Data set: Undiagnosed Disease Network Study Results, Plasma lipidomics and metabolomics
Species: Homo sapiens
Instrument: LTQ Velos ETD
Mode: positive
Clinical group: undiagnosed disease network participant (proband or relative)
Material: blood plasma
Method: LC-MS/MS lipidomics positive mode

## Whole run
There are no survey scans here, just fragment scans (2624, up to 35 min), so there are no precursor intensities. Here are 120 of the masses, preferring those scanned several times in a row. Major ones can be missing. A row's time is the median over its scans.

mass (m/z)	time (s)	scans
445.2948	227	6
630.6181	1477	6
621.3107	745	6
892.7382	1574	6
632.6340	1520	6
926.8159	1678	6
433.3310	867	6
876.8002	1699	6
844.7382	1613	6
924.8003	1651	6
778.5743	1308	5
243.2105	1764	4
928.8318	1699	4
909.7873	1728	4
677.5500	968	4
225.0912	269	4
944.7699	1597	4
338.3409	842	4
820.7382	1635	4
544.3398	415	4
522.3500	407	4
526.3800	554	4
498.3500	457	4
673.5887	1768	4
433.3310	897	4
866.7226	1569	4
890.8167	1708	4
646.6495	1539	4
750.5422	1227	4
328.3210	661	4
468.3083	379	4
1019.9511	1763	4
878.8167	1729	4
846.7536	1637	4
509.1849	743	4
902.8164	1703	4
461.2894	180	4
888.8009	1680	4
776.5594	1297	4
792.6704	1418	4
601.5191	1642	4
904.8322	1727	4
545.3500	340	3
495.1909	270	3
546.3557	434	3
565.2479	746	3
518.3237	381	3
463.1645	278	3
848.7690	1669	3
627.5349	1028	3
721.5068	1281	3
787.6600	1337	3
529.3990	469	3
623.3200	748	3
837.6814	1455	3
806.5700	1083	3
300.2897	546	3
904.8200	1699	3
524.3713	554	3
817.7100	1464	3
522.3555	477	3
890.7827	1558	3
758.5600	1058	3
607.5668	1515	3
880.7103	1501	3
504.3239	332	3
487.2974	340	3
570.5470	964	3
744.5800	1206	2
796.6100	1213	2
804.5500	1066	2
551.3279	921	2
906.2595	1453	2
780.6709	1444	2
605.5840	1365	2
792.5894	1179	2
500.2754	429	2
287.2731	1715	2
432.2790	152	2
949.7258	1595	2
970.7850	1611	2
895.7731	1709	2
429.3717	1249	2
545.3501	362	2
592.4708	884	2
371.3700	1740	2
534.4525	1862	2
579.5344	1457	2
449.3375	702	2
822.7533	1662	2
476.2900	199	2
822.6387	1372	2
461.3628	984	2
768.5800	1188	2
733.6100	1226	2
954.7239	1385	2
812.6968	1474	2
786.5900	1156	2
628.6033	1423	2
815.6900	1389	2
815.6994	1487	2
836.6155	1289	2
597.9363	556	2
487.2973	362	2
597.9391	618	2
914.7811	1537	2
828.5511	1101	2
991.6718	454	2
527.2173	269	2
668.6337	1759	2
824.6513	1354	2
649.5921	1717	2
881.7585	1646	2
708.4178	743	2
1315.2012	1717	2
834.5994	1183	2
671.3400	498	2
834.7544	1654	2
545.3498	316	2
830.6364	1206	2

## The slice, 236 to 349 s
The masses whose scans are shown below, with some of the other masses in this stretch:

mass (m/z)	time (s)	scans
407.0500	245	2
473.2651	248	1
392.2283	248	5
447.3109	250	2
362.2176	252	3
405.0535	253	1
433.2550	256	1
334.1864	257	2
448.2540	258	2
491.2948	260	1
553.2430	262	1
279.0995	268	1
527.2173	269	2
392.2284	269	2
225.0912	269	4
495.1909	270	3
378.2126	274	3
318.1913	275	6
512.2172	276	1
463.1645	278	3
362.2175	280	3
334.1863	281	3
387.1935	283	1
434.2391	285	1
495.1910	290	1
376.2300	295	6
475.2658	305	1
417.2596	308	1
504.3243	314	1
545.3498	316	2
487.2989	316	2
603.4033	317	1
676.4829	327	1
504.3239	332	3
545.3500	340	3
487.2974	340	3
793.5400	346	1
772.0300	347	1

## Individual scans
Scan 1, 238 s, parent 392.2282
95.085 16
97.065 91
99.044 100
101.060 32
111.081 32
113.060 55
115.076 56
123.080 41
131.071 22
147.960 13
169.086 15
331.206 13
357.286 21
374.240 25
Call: Ion formula probably C18H34NO8+. (p = 0.64).
Peak assignments:
169.086 = C9H13O3+
131.071 = C6H11O3+
123.080 = C8H11O+
115.076 = C6H11O2+
113.060 = C6H9O2+
111.081 = C7H11O+
101.060 = C5H9O2+
99.044 = C5H7O2+
97.065 = C6H9O+
95.085 = C7H11+

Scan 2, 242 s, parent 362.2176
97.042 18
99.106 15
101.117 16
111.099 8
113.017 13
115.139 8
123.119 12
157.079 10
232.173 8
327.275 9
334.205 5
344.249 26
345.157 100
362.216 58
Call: Composition C17H32NO7+; not identified further. This scan alone may not settle the call. Some main peaks are unassigned, so the spectrum may be mixed.

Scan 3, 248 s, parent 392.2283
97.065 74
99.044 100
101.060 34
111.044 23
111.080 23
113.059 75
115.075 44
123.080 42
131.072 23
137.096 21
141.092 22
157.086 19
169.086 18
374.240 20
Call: Ion formula probably C18H34NO8+. (p = 0.64).
Peak assignments:
169.086 = C9H13O3+
157.086 = C8H13O3+
141.092 = C8H13O2+
137.096 = C9H13O+
123.080 = C8H11O+
115.075 = C6H11O2+
113.059 = C6H9O2+
111.080 = C7H11O+
111.044 = C6H7O2+
101.060 = C5H9O2+
99.044 = C5H7O2+
97.065 = C6H9O+

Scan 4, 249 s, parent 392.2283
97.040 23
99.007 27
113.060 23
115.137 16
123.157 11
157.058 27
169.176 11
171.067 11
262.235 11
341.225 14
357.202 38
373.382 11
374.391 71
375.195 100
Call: Small ions: 113.060 C6H9O2+, 99.007 C4H3O3+, 97.040 C4H5N2O+. Formula: undetermined. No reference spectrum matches.

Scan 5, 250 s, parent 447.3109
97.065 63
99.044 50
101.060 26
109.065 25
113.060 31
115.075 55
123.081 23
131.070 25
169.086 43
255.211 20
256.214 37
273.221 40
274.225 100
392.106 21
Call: Small ions: 131.070 C6H11O3+, 123.081 C8H11O+, 115.075 C6H11O2+, 113.060 C6H9O2+, 109.065 C7H9O+, 101.060 C5H9O2+, 99.044 C5H7O2+, 97.065 C6H9O+. Formula: undetermined. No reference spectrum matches.

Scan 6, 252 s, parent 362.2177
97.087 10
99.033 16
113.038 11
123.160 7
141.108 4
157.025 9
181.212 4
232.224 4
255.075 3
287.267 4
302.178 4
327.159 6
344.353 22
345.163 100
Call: Composition C17H32NO7+; not identified further. This scan alone may not settle the call. Some main peaks are unassigned, so the spectrum may be mixed.

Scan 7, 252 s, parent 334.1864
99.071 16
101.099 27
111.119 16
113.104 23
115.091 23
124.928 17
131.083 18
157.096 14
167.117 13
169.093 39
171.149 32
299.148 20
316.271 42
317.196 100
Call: Ion formula probably C15H28NO7+. This scan alone may not settle the call. Some main peaks are unassigned, so the spectrum may be mixed.

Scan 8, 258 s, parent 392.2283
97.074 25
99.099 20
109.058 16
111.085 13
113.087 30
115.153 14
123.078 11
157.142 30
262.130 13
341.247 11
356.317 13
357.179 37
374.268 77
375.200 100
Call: Ion formula probably C18H34NO8+. This scan alone may not settle the call.

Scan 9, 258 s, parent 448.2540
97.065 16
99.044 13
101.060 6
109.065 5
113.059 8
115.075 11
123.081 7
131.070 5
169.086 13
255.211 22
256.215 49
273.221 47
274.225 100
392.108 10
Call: Small ions: 169.086 C9H13O3+, 131.070 C6H11O3+, 123.081 C8H11O+, 115.075 C6H11O2+, 109.065 C7H9O+, 101.060 C5H9O2+, 99.044 C5H7O2+, 97.065 C6H9O+. Formula: undetermined. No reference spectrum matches.

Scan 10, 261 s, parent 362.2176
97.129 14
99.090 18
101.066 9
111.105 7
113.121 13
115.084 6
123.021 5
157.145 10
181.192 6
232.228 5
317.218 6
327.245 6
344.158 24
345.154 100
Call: Composition C17H32NO7+; not identified further. This scan alone may not settle the call. Some main peaks are unassigned, so the spectrum may be mixed.

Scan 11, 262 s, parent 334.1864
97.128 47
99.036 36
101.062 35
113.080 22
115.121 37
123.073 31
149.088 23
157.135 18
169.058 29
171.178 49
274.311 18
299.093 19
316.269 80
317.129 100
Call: Ion formula probably C15H28NO7+. This scan alone may not settle the call. Some main peaks are unassigned, so the spectrum may be mixed.

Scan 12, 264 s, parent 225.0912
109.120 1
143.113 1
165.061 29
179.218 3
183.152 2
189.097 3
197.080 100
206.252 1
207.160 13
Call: Composition C15H13O2+; not identified further. This scan alone may not settle the call.

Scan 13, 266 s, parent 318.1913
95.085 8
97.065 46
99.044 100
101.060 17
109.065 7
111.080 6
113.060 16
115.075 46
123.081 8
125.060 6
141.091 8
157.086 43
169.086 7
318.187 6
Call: C15H28NO6+; most likely C15H24O6 as [M+NH4]+. No structure assigned. (p = 0.88).
Possible structures for C15H24O6 [M+NH4]+ (probability):
CC=COC1C(C2COC(C)(C)O2)OC2OC(C)(C)OC21 0.11
not listed 0.89
Peak assignments:
169.086 = C9H13O3+ (C6H15NO3 lost)
157.086 = C8H13O3+ (C7H15NO3 lost)
141.091 = C8H13O2+ (C7H15NO4 lost)
125.060 = C7H9O2+ (C8H19NO4 lost)
123.081 = C8H11O+ (C7H17NO5 lost)
115.075 = C6H11O2+
113.060 = C6H9O2+
111.080 = C7H11O+
109.065 = C7H9O+
101.060 = C5H9O2+
99.044 = C5H7O2+
97.065 = C6H9O+
95.085 = C7H11+

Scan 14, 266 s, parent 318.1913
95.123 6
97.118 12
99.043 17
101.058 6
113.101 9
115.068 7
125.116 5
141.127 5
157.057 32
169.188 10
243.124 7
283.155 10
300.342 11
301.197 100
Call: Composition C15H28NO6+; not identified further. This scan alone may not settle the call. Some main peaks are unassigned, so the spectrum may be mixed.

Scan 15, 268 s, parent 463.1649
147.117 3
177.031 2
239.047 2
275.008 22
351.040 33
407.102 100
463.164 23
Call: Losses from the precursor: C4H8 to 407.102. Ranked ion formulas (unconfirmed): C20H33O8P2+, score 0.17. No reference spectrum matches.

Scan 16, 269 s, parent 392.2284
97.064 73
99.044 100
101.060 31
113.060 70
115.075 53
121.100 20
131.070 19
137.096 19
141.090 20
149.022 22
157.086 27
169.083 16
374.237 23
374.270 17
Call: Ion formula probably C18H34NO8+. (p = 0.64).
Peak assignments:
157.086 = C8H13O3+
149.022 = C8H5O3+
141.090 = C8H13O2+
137.096 = C9H13O+
131.070 = C6H11O3+
115.075 = C6H11O2+
113.060 = C6H9O2+
101.060 = C5H9O2+
99.044 = C5H7O2+
97.064 = C6H9O+

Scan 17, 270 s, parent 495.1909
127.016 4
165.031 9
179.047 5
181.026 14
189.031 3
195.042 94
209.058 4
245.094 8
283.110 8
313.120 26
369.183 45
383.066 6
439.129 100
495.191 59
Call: Losses from the precursor: C4H8 to 439.129. Ranked ion formulas (unconfirmed): C21H37O9P2+, score 0.84. The first would be C21H36O9P2 as [M+H]+. If C21H37O9P2+: assigned ions: 439.129 C17H29O9P2+, 383.066 C13H21O9P2+, 369.183 C19H30O5P+, 313.120 C15H22O5P+, 283.110 C14H20O4P+, 245.094 C11H18O4P+, 195.042 C6H12O5P+, 181.026 C5H10O5P+, 179.047 C6H12O4P+, 165.031 C5H10O4P+, 127.016 C2H8O4P+. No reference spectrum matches.

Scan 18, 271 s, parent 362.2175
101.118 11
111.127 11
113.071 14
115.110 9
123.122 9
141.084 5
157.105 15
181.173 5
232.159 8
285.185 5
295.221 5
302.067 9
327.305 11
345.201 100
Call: Composition C17H32NO7+; not identified further. This scan alone may not settle the call. Some main peaks are unassigned, so the spectrum may be mixed.

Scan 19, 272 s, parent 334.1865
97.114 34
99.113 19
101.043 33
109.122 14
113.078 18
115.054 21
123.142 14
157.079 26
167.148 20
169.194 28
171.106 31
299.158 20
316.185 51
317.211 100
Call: Ion formula probably C15H28NO7+. This scan alone may not settle the call. Some main peaks are unassigned, so the spectrum may be mixed.

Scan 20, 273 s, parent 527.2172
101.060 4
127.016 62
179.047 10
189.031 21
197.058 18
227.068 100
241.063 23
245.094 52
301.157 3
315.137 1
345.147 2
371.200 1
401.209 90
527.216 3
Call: C22H41O10P2+; most likely C22H40O10P2 as [M+H]+. No structure assigned. (p = 0.81).
Possible structures for C22H40O10P2 [M+H]+ (probability):
COP(=O)(OC)OCC(CO)(CO)COP(=O)(OC)Oc1ccc(C(C)(C)C)cc1C(C)(C)C (in silico) 0.14
not listed 0.86
Peak assignments:
527.216 = C22H41O10P2+ (precursor)
401.209 = C20H34O6P+ (C2H7O4P lost)
245.094 = C11H18O4P+
241.063 = C11H14O4P+
227.068 = C7H16O6P+
197.058 = C6H14O5P+
189.031 = C7H10O4P+
179.047 = C6H12O4P+
127.016 = C2H8O4P+
101.060 = C5H9O2+

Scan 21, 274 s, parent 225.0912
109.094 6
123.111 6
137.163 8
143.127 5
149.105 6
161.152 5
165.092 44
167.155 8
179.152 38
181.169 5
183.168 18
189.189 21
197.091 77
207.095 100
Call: Composition C15H13O2+; not identified further. This scan alone may not settle the call. Some main peaks are unassigned, so the spectrum may be mixed.

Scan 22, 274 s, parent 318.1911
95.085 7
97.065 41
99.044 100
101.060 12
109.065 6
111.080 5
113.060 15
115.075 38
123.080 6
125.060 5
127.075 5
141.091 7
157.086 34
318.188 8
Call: C15H28NO6+; most likely C15H24O6 as [M+NH4]+. No structure assigned. (p = 0.87).
Possible structures for C15H24O6 [M+NH4]+ (probability):
CC=COC1C(C2COC(C)(C)O2)OC2OC(C)(C)OC21 0.11
not listed 0.89
Peak assignments:
318.188 = C15H28NO6+ (precursor)
157.086 = C8H13O3+ (C7H15NO3 lost)
141.091 = C8H13O2+ (C7H15NO4 lost)
127.075 = C7H11O2+ (C8H17NO4 lost)
125.060 = C7H9O2+ (C8H19NO4 lost)
123.080 = C8H11O+ (C7H17NO5 lost)
115.075 = C6H11O2+
113.060 = C6H9O2+
111.080 = C7H11O+
109.065 = C7H9O+
101.060 = C5H9O2+
99.044 = C5H7O2+
97.065 = C6H9O+
95.085 = C7H11+

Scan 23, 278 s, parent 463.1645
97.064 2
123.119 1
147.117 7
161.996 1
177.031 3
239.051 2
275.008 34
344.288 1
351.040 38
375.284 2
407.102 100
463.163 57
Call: Losses from the precursor: C4H8 to 407.102. Small ions: 147.117 C11H15+. Formula: undetermined. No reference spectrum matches.

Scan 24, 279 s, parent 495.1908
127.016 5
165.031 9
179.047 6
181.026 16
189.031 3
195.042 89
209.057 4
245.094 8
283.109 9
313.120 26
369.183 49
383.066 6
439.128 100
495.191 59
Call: Losses from the precursor: C4H8 to 439.128. Ranked ion formulas (unconfirmed): C21H37O9P2+, score 0.83. The first would be C21H36O9P2 as [M+H]+. If C21H37O9P2+: assigned ions: 439.128 C17H29O9P2+, 383.066 C13H21O9P2+, 369.183 C19H30O5P+, 313.120 C15H22O5P+, 283.109 C14H20O4P+, 245.094 C11H18O4P+, 209.057 C7H14O5P+, 195.042 C6H12O5P+, 181.026 C5H10O5P+, 179.047 C6H12O4P+, 165.031 C5H10O4P+, 127.016 C2H8O4P+. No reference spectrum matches.

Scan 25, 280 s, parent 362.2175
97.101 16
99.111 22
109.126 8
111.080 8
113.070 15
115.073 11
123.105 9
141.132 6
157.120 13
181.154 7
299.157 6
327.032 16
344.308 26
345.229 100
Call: Composition C17H32NO7+; not identified further. This scan alone may not settle the call. Some main peaks are unassigned, so the spectrum may be mixed.

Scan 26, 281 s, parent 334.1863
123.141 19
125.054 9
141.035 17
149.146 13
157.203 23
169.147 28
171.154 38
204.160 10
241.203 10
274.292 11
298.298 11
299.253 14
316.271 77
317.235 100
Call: Composition C15H28NO7+; not identified further. This scan alone may not settle the call.

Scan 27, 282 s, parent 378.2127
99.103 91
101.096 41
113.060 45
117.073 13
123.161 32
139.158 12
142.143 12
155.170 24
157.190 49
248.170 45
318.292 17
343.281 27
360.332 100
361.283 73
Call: Ion formula probably C17H32NO8+. This scan alone may not settle the call.

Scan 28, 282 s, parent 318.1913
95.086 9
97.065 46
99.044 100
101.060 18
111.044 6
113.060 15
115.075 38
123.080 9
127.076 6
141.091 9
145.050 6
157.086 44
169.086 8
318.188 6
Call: C15H28NO6+; most likely C15H24O6 as [M+NH4]+. No structure assigned. (p = 0.87).
Possible structures for C15H24O6 [M+NH4]+ (probability):
CC=COC1C(C2COC(C)(C)O2)OC2OC(C)(C)OC21 0.11
not listed 0.89
Peak assignments:
318.188 = C15H28NO6+ (precursor)
169.086 = C9H13O3+ (C6H15NO3 lost)
157.086 = C8H13O3+ (C7H15NO3 lost)
145.050 = C6H9O4+ (C9H19NO2 lost)
141.091 = C8H13O2+ (C7H15NO4 lost)
127.076 = C7H11O2+ (C8H17NO4 lost)
123.080 = C8H11O+ (C7H17NO5 lost)
115.075 = C6H11O2+
113.060 = C6H9O2+
111.044 = C6H7O2+
101.060 = C5H9O2+
99.044 = C5H7O2+
97.065 = C6H9O+
95.086 = C7H11+

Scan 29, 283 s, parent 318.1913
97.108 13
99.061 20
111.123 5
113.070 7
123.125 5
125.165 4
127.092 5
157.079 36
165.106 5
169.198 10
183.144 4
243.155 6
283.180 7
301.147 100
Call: Composition C15H28NO6+; not identified further. This scan alone may not settle the call. Some main peaks are unassigned, so the spectrum may be mixed.

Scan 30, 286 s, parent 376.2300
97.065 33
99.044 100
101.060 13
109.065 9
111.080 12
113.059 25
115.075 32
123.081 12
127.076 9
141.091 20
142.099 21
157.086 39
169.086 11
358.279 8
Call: Ranked ion formulas (unconfirmed): C16H35NNaO7+, score 0.73. The first would be C16H35NO7 as [M+Na]+. If C16H35NNaO7+: peaks explained: 169.086 C9H13O3+, 157.086 C8H13O3+, 141.091 C8H13O2+, 127.076 C7H11O2+, 123.081 C8H11O+, 115.075 C6H11O2+, 113.059 C6H9O2+, 111.080 C7H11O+, 109.065 C7H9O+, 101.060 C5H9O2+, 99.044 C5H7O2+, 97.065 C6H9O+. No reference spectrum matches.

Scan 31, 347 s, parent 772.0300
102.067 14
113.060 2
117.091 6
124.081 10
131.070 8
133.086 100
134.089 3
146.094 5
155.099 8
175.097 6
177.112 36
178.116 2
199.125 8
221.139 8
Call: Small ions: 133.086 C6H13O3+, 131.070 C6H11O3+, 117.091 C6H13O2+. Often a marker: 133.086 (polyethylene glycol unit); isomers are possible. Formula: undetermined. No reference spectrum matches.

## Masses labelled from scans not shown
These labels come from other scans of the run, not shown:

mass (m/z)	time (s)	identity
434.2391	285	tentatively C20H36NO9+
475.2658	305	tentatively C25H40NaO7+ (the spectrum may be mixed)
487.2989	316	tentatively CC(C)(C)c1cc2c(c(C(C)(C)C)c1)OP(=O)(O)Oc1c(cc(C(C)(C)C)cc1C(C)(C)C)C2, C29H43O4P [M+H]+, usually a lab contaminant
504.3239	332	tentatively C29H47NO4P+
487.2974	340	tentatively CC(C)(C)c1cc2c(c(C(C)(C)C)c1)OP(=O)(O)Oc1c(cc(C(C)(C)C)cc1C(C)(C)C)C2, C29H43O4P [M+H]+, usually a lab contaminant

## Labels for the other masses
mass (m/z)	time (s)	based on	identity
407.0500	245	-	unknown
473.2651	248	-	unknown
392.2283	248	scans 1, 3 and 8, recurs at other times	tentatively C18H34NO8+ (perhaps background, or a peak's tail)
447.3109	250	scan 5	unknown
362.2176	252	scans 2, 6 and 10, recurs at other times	probably C17H32NO7+ (the spectrum may be mixed) (perhaps background, or a peak's tail)
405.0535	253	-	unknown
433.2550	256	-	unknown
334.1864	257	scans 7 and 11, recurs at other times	tentatively C15H28NO7+ (the spectrum may be mixed) (perhaps background, or a peak's tail)
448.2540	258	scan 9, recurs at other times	unknown (perhaps background, or a peak's tail)
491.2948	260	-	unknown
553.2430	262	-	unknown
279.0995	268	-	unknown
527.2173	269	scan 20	probably C22H40O10P2 [M+H]+
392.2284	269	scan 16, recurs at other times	tentatively C18H34NO8+ (perhaps background, or a peak's tail)
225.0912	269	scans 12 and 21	probably C15H13O2+
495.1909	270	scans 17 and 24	unknown
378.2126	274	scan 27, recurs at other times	tentatively C17H32NO8+ (perhaps background, or a peak's tail)
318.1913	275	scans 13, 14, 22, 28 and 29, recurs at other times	probably C15H24O6 [M+NH4]+ (perhaps background, or a peak's tail)
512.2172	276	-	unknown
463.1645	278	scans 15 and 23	unknown
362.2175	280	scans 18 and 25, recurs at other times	probably C17H32NO7+ (the spectrum may be mixed) (perhaps background, or a peak's tail)
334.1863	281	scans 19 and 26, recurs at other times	tentatively C15H28NO7+ (the spectrum may be mixed) (perhaps background, or a peak's tail)
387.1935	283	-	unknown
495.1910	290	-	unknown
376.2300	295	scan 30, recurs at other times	unknown (perhaps background, or a peak's tail)
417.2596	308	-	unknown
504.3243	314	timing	probably [M+NH4]+ of the molecule that gives 487.2989 (C29H43O4P), usually a lab contaminant
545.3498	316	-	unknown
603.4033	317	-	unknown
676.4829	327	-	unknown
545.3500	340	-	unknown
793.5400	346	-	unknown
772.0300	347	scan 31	unknown

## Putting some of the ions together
- At 316 s, 2 masses probably come from one molecule, tentatively CC(C)(C)c1cc2c(c(C(C)(C)C)c1)OP(=O)(O)Oc1c(cc(C(C)(C)C)cc1C(C)(C)C)C2 (C29H43O4P), usually a lab contaminant: 487.2989 [M+H]+ and 504.3243 [M+NH4]+.